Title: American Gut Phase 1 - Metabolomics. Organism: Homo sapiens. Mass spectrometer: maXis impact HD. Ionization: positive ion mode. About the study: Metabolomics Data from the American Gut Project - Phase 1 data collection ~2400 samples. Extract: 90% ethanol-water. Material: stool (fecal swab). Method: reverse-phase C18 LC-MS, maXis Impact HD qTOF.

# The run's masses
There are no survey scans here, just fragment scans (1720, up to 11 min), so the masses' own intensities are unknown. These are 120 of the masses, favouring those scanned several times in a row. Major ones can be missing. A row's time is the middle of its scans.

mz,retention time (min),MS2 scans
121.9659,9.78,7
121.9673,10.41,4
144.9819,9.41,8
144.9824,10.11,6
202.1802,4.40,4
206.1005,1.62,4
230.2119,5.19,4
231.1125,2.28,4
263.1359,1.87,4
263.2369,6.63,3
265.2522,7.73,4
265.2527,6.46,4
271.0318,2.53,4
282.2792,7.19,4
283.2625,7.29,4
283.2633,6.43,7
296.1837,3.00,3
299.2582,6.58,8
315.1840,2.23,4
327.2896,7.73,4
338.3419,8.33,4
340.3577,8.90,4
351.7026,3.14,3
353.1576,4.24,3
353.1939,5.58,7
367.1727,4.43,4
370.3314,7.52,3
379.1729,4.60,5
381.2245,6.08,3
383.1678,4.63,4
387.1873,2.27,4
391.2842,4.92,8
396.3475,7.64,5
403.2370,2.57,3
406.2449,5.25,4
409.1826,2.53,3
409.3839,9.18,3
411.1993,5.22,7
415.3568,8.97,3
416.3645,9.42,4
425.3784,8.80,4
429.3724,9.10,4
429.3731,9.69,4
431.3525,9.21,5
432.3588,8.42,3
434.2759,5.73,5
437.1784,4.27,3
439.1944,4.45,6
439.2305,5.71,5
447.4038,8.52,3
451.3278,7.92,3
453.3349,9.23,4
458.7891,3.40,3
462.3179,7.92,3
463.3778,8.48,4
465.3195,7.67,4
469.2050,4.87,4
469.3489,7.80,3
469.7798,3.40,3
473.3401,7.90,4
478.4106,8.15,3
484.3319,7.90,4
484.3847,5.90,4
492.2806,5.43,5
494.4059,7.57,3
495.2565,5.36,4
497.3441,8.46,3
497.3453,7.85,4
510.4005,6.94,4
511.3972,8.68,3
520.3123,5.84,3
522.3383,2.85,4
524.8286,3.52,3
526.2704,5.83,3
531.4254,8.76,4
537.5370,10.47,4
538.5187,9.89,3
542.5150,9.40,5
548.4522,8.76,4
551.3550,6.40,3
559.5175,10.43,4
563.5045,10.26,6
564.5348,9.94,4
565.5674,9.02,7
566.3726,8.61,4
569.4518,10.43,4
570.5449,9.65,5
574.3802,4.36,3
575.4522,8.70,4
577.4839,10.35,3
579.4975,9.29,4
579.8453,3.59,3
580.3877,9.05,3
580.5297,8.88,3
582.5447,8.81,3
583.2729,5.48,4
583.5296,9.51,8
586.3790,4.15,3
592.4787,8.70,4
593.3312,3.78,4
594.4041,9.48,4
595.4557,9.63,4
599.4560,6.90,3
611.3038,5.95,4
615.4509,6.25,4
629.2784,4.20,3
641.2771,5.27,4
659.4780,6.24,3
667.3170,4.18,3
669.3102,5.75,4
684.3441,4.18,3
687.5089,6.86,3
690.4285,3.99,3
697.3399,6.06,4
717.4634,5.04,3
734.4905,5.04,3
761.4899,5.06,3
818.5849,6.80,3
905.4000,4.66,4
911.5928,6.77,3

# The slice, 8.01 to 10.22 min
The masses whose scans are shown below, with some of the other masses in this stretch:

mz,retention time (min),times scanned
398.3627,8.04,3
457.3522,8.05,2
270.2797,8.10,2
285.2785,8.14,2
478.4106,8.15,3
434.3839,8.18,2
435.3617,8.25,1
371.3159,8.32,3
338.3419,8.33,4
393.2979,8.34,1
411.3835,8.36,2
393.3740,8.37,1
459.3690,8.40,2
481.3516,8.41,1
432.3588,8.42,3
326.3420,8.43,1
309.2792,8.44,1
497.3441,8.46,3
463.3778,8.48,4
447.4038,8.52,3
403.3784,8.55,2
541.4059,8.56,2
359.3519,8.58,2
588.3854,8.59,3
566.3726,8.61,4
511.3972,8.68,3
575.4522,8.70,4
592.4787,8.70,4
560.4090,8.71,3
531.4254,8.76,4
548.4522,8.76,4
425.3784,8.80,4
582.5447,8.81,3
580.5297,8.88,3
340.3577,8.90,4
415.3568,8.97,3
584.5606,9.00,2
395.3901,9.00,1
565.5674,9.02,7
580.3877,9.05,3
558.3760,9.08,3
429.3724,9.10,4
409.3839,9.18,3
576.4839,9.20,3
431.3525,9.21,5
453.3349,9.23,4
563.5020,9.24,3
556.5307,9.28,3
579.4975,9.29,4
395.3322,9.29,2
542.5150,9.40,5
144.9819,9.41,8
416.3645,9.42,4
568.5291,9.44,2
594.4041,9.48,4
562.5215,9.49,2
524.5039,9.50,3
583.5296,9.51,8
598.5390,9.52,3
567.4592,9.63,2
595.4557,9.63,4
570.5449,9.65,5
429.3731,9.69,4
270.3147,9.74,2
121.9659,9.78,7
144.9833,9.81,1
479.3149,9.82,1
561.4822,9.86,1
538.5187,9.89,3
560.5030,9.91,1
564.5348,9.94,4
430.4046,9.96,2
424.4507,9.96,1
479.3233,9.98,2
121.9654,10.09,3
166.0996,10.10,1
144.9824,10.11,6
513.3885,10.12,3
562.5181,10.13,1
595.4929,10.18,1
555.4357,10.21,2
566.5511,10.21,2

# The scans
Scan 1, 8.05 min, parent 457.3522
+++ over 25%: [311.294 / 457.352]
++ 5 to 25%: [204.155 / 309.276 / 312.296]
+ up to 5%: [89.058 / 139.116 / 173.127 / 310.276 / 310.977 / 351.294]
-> Ion formula probably C26H49O6+. A better scan would help confirm this. Estimated probability 0.88.
Peak assignments:
- m/z 457.352 C26H49O6+ precursor
- m/z 311.294 C20H39O2+

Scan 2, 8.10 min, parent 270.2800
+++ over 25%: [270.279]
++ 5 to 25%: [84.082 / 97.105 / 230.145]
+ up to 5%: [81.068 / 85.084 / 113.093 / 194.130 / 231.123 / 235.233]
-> Ion formula probably C17H36NO+. A better scan would help confirm this.

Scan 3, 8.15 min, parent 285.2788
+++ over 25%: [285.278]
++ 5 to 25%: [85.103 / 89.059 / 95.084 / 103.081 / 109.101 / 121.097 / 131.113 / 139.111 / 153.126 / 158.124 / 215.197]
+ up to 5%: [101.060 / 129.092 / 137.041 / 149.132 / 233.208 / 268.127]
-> C18H37O2+; most likely C18H36O2 as [M+H]+. No structure assigned.

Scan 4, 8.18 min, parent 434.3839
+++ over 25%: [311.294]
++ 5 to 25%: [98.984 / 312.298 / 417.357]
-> The ion is C24H52NO5+. Much of the strong signal is not assigned to this ion.

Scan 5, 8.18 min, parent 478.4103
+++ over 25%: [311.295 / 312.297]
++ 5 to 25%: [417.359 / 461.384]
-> The ion is C26H56NO6+. Much of the strong signal is not assigned to this ion.

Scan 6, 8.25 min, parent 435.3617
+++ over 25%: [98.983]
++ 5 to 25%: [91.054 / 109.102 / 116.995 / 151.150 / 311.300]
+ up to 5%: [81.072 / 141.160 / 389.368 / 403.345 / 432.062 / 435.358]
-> [M+H]+ of C24H51O4P; best candidate, uncertain: Tris(2-ethylhexyl)phosphate, CCCCC(CC)COP(=O)(OCC(CC)CCCC)OCC(CC)CCCC. Estimated probability 0.62.
Peak assignments:
- m/z 435.358 C24H52O4P+ precursor
- m/z 109.102 C8H13+
- m/z 98.983 H4O4P+
- m/z 91.054 C7H7+
Structure candidates for C24H51O4P [M+H]+, most likely first:
- Tris(2-ethylhexyl)phosphate, CCCCC(CC)COP(=O)(OCC(CC)CCCC)OCC(CC)CCCC, p=0.62
- dodecyl dihexyl phosphate, CCCCCCCCCCCCOP(=O)(OCCCCCC)OCCCCCC, p=0.05
- other, p=0.33

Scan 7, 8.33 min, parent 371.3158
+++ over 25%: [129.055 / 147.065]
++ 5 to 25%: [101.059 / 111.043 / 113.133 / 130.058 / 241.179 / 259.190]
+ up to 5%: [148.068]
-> C22H42O4, seen as [M+H]+. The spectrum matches Di(2-ethylhexyl) adipate, CCCCC(CC)COC(=O)CCCCC(=O)OCC(CC)CCCC (MSI level 2). Isomers are not excluded.
Peak assignments:
- m/z 259.190 C14H27O4+
- m/z 241.179 C14H25O3+
- m/z 147.065 C6H11O4+
- m/z 129.055 C6H9O3+
- m/z 111.043 C6H7O2+
- m/z 101.059 C5H9O2+

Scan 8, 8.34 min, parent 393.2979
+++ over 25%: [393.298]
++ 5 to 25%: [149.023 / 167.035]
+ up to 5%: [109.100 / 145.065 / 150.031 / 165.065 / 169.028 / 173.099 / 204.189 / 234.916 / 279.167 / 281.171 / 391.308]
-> Comes out with scan 7, and together they fit one molecule, C22H42O4, as [M+H]+ there and [M+Na]+ here. So this ion is probably C22H42NaO4+.

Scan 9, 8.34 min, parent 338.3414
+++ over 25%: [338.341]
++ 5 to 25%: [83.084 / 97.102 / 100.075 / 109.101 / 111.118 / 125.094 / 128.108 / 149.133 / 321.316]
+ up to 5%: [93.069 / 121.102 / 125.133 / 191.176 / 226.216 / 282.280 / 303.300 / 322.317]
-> The ion is C22H44NO+.

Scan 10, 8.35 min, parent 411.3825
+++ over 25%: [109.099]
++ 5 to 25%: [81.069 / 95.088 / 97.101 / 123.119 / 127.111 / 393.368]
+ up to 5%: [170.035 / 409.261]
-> The ion is C26H51O3+. A better scan would help confirm this. Much of the strong signal is not assigned to this ion.

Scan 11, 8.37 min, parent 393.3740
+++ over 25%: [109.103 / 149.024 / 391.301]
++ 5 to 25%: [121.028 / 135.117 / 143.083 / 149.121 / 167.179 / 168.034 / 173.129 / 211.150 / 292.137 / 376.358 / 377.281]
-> Ion formula probably C26H49O2+. A better scan would help confirm this.

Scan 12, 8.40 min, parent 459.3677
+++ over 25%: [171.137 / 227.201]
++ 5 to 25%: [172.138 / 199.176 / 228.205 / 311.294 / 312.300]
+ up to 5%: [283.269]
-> Ion formula probably C26H51O6+. A better scan would help confirm this. Estimated probability 0.76.
Peak assignments:
- m/z 311.294 C20H39O2+
- m/z 227.201 C14H27O2+
- m/z 171.137 C10H19O2+
Structure candidates for C26H50O6 [M+H]+, most likely first:
- 2-[2-[2-(2-ethylhexanoyloxy)ethoxy]ethoxy]ethyl dodecanoate, CCCCCCCCCCCC(=O)OCCOCCOCCOC(=O)C(CC)CCCC, p=0.10
- 2-[2-(2-octanoyloxyethoxy)ethoxy]ethyl dodecanoate, CCCCCCCCCCCC(=O)OCCOCCOCCOC(=O)CCCCCCC, p=0.06
- other, p=0.84

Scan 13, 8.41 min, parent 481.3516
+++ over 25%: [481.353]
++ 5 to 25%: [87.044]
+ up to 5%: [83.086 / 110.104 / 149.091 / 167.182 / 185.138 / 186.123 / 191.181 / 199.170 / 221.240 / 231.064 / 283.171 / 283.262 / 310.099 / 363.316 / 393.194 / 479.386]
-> Small ions: 149.091 C5H13N2O3+, 87.044 C4H7O2+.

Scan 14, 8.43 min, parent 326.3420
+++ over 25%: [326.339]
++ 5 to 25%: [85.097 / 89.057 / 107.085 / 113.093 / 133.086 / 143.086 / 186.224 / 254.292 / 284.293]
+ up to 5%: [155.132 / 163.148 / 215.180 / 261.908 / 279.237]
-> Ion formula probably C21H44NO+.

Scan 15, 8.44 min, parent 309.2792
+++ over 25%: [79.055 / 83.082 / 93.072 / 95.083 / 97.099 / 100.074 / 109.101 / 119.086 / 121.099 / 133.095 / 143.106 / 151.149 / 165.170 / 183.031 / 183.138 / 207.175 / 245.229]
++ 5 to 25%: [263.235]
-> Likely the lipid FA 18:2 ethyl ester (C20H36O2, [M+H]+).

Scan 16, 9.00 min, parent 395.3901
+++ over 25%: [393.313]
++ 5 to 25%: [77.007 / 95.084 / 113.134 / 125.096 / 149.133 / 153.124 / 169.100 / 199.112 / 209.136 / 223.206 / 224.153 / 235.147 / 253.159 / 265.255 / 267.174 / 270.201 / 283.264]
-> Small ions: 149.133 C11H17+, 125.096 C8H13O+.

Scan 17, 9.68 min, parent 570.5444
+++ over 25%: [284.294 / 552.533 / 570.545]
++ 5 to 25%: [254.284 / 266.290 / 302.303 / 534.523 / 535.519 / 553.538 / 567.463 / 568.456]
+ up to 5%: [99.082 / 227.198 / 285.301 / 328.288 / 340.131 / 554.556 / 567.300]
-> C35H72NO4+; most likely C35H71NO4 as [M+H]+. No structure assigned. Estimated probability 0.74.
Peak assignments:
- m/z 570.545 C35H72NO4+ precursor
- m/z 552.533 C35H70NO3+
- m/z 534.523 C35H68NO2+
- m/z 284.294 C18H38NO+
- m/z 254.284 C17H36N+

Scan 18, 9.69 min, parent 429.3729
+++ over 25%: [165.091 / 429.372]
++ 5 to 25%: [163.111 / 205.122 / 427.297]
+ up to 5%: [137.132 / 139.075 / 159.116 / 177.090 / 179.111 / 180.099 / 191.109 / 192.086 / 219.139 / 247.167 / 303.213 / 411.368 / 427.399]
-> The ion is C29H49O2+. A better scan would help confirm this. Estimated probability 0.96.
Peak assignments:
- m/z 429.372 C29H49O2+ precursor
- m/z 205.122 C13H17O2+
- m/z 177.090 C11H13O2+
- m/z 165.091 C10H13O2+
- m/z 163.111 C11H15O+
- m/z 159.116 C12H15+
- m/z 139.075 C8H11O2+
- m/z 137.132 C10H17+

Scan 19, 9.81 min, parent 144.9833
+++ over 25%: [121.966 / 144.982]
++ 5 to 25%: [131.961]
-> Likely inorganic or metal-containing ion. Estimated probability 0.80.

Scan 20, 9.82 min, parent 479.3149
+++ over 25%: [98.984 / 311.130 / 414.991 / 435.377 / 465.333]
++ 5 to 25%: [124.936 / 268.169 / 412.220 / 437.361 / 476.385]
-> Ion formula probably C24H48O7P+. A better scan would help confirm this.

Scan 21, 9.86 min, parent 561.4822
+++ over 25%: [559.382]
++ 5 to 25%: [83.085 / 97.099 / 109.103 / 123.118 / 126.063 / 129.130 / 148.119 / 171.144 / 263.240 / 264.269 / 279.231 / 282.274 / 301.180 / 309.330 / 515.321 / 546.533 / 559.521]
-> Small ions: 83.085 C6H11+.

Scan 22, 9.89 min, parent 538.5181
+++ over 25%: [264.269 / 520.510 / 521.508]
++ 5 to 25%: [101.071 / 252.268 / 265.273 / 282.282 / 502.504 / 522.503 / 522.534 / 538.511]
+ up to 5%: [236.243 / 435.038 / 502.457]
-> The ion is C34H68NO3+. A better scan would help confirm this.

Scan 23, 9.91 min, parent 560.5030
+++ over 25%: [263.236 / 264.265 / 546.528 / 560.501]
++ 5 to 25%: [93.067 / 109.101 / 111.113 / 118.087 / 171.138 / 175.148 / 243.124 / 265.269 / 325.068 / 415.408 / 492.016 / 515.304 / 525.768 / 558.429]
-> Ion formula probably C36H66NO3+. A better scan would help confirm this.

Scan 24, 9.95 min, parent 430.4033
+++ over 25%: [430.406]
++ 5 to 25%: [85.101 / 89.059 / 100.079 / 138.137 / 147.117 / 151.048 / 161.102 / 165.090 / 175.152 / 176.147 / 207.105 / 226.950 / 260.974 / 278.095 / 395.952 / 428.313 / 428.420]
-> Small ions: 89.059 C4H9O2+, 85.101 C6H13+. Commonly read as 89.059 (polyethylene glycol unit), though other structures fit.

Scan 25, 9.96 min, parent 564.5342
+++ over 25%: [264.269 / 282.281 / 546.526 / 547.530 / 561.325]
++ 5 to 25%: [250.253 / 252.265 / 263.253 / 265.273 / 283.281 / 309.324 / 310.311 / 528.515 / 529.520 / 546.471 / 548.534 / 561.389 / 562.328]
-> The ion is C36H70NO3+.

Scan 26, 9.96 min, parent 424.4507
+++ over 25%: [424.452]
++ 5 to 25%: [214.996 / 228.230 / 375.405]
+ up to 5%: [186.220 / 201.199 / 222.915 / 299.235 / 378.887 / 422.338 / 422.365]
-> Ion formula probably C28H58NO+. A better scan would help confirm this.

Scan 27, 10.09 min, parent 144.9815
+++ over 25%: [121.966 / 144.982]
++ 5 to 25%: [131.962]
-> Likely inorganic or metal-containing ion. Estimated probability 0.80.

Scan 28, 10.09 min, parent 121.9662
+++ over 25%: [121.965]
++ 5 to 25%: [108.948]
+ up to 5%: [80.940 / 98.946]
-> Likely inorganic or metal-containing ion. Estimated probability 0.80.

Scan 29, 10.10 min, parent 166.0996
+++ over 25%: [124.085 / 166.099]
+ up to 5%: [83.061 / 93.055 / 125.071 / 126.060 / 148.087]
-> Small ions: 125.071 C6H9N2O+.

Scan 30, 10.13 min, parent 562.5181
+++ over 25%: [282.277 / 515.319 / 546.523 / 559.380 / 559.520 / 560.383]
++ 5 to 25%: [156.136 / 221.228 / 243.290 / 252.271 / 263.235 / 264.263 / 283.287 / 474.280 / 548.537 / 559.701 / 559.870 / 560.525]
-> Ion formula probably C36H68NO3+. A better scan would help confirm this.

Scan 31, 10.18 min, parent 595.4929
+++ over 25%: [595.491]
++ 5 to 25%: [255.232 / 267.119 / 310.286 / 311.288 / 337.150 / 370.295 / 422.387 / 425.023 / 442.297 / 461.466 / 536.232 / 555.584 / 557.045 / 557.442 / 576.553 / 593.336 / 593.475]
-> Ion formula probably C36H67O6+. A better scan would help confirm this.

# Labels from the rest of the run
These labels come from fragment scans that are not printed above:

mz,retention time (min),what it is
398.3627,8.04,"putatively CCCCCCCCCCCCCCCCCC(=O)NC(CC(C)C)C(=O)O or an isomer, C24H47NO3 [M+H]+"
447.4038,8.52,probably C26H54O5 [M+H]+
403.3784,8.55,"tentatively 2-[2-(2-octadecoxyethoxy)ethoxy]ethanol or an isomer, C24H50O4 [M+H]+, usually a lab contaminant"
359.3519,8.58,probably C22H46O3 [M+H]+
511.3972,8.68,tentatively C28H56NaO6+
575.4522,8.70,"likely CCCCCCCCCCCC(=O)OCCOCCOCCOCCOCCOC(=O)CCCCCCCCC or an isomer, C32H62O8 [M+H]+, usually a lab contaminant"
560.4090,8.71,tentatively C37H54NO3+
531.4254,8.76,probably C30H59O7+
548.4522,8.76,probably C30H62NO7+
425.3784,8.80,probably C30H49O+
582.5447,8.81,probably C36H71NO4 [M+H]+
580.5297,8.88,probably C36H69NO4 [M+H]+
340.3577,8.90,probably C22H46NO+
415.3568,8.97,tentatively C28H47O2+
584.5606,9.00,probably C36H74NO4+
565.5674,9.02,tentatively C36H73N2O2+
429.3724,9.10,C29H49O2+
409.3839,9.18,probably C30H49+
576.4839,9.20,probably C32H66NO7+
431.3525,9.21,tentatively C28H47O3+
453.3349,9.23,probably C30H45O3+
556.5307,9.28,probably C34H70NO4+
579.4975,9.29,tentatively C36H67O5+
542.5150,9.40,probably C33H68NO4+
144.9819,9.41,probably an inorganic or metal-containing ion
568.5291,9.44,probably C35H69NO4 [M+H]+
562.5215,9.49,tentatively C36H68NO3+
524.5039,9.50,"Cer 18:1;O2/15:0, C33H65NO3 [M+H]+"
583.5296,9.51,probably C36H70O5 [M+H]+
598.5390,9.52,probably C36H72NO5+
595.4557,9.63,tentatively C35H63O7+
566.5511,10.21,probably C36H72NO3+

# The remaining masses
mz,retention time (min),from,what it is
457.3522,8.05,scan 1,tentatively C26H49O6+
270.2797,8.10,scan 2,tentatively C17H36NO+
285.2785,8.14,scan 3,probably C18H36O2 [M+H]+
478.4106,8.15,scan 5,probably C26H56NO6+ (the spectrum may be mixed)
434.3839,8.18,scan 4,probably C24H52NO5+ (the spectrum may be mixed)
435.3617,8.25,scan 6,"tentatively Tris(2-ethylhexyl)phosphate, C24H51O4P [M+H]+, usually a lab contaminant"
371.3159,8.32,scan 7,"putatively Di(2-ethylhexyl) adipate, C22H42O4 [M+H]+, usually a lab contaminant"
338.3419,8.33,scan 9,probably C22H44NO+
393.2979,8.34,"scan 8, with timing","probably [M+Na]+ of the molecule that gives 371.3159 (putatively Di(2-ethylhexyl) adipate), usually a lab contaminant"
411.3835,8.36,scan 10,probably C26H51O3+ (the spectrum may be mixed)
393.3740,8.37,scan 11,tentatively C26H49O2+
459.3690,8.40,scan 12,tentatively C26H51O6+
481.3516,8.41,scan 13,unlabelled
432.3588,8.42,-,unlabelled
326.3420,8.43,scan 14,tentatively C21H44NO+
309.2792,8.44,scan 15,"likely FA 18:2 ethyl ester, C20H36O2 [M+H]+"
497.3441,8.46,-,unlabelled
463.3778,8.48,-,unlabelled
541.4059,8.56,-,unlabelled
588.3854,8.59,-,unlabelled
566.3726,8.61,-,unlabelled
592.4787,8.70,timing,"probably [M+NH4]+ of the molecule that gives 575.4522 (C32H62O8), usually a lab contaminant"
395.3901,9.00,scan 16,unlabelled
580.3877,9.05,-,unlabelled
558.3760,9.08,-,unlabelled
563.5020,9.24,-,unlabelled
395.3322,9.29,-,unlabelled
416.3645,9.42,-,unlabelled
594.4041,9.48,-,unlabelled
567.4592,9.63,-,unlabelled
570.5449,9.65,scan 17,probably C35H71NO4 [M+H]+
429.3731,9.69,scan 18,probably C29H49O2+
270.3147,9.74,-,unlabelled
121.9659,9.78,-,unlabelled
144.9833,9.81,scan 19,probably an inorganic or metal-containing ion
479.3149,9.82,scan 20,tentatively C24H48O7P+
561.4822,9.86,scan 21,unlabelled
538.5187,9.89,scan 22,probably C34H68NO3+
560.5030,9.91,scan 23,tentatively C36H66NO3+
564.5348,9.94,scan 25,probably C36H70NO3+
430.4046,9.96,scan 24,unlabelled
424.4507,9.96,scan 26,tentatively C28H58NO+
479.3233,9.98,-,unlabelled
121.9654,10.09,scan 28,probably an inorganic or metal-containing ion
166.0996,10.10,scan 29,unlabelled
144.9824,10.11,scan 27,probably an inorganic or metal-containing ion
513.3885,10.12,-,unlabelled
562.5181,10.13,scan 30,tentatively C36H68NO3+
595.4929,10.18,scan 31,tentatively C36H67O6+
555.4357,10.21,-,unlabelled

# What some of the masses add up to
- At 8.32 min, 2 masses probably come from one molecule, putatively Di(2-ethylhexyl) adipate (C22H42O4), usually a lab contaminant: 371.3159 [M+H]+ and 393.2979 [M+Na]+.
- At 8.70 min, 2 masses probably come from one molecule, likely CCCCCCCCCCCC(=O)OCCOCCOCCOCCOCCOC(=O)CCCCCCCCC or an isomer (C32H62O8), usually a lab contaminant: 575.4522 [M+H]+ and 592.4787 [M+NH4]+.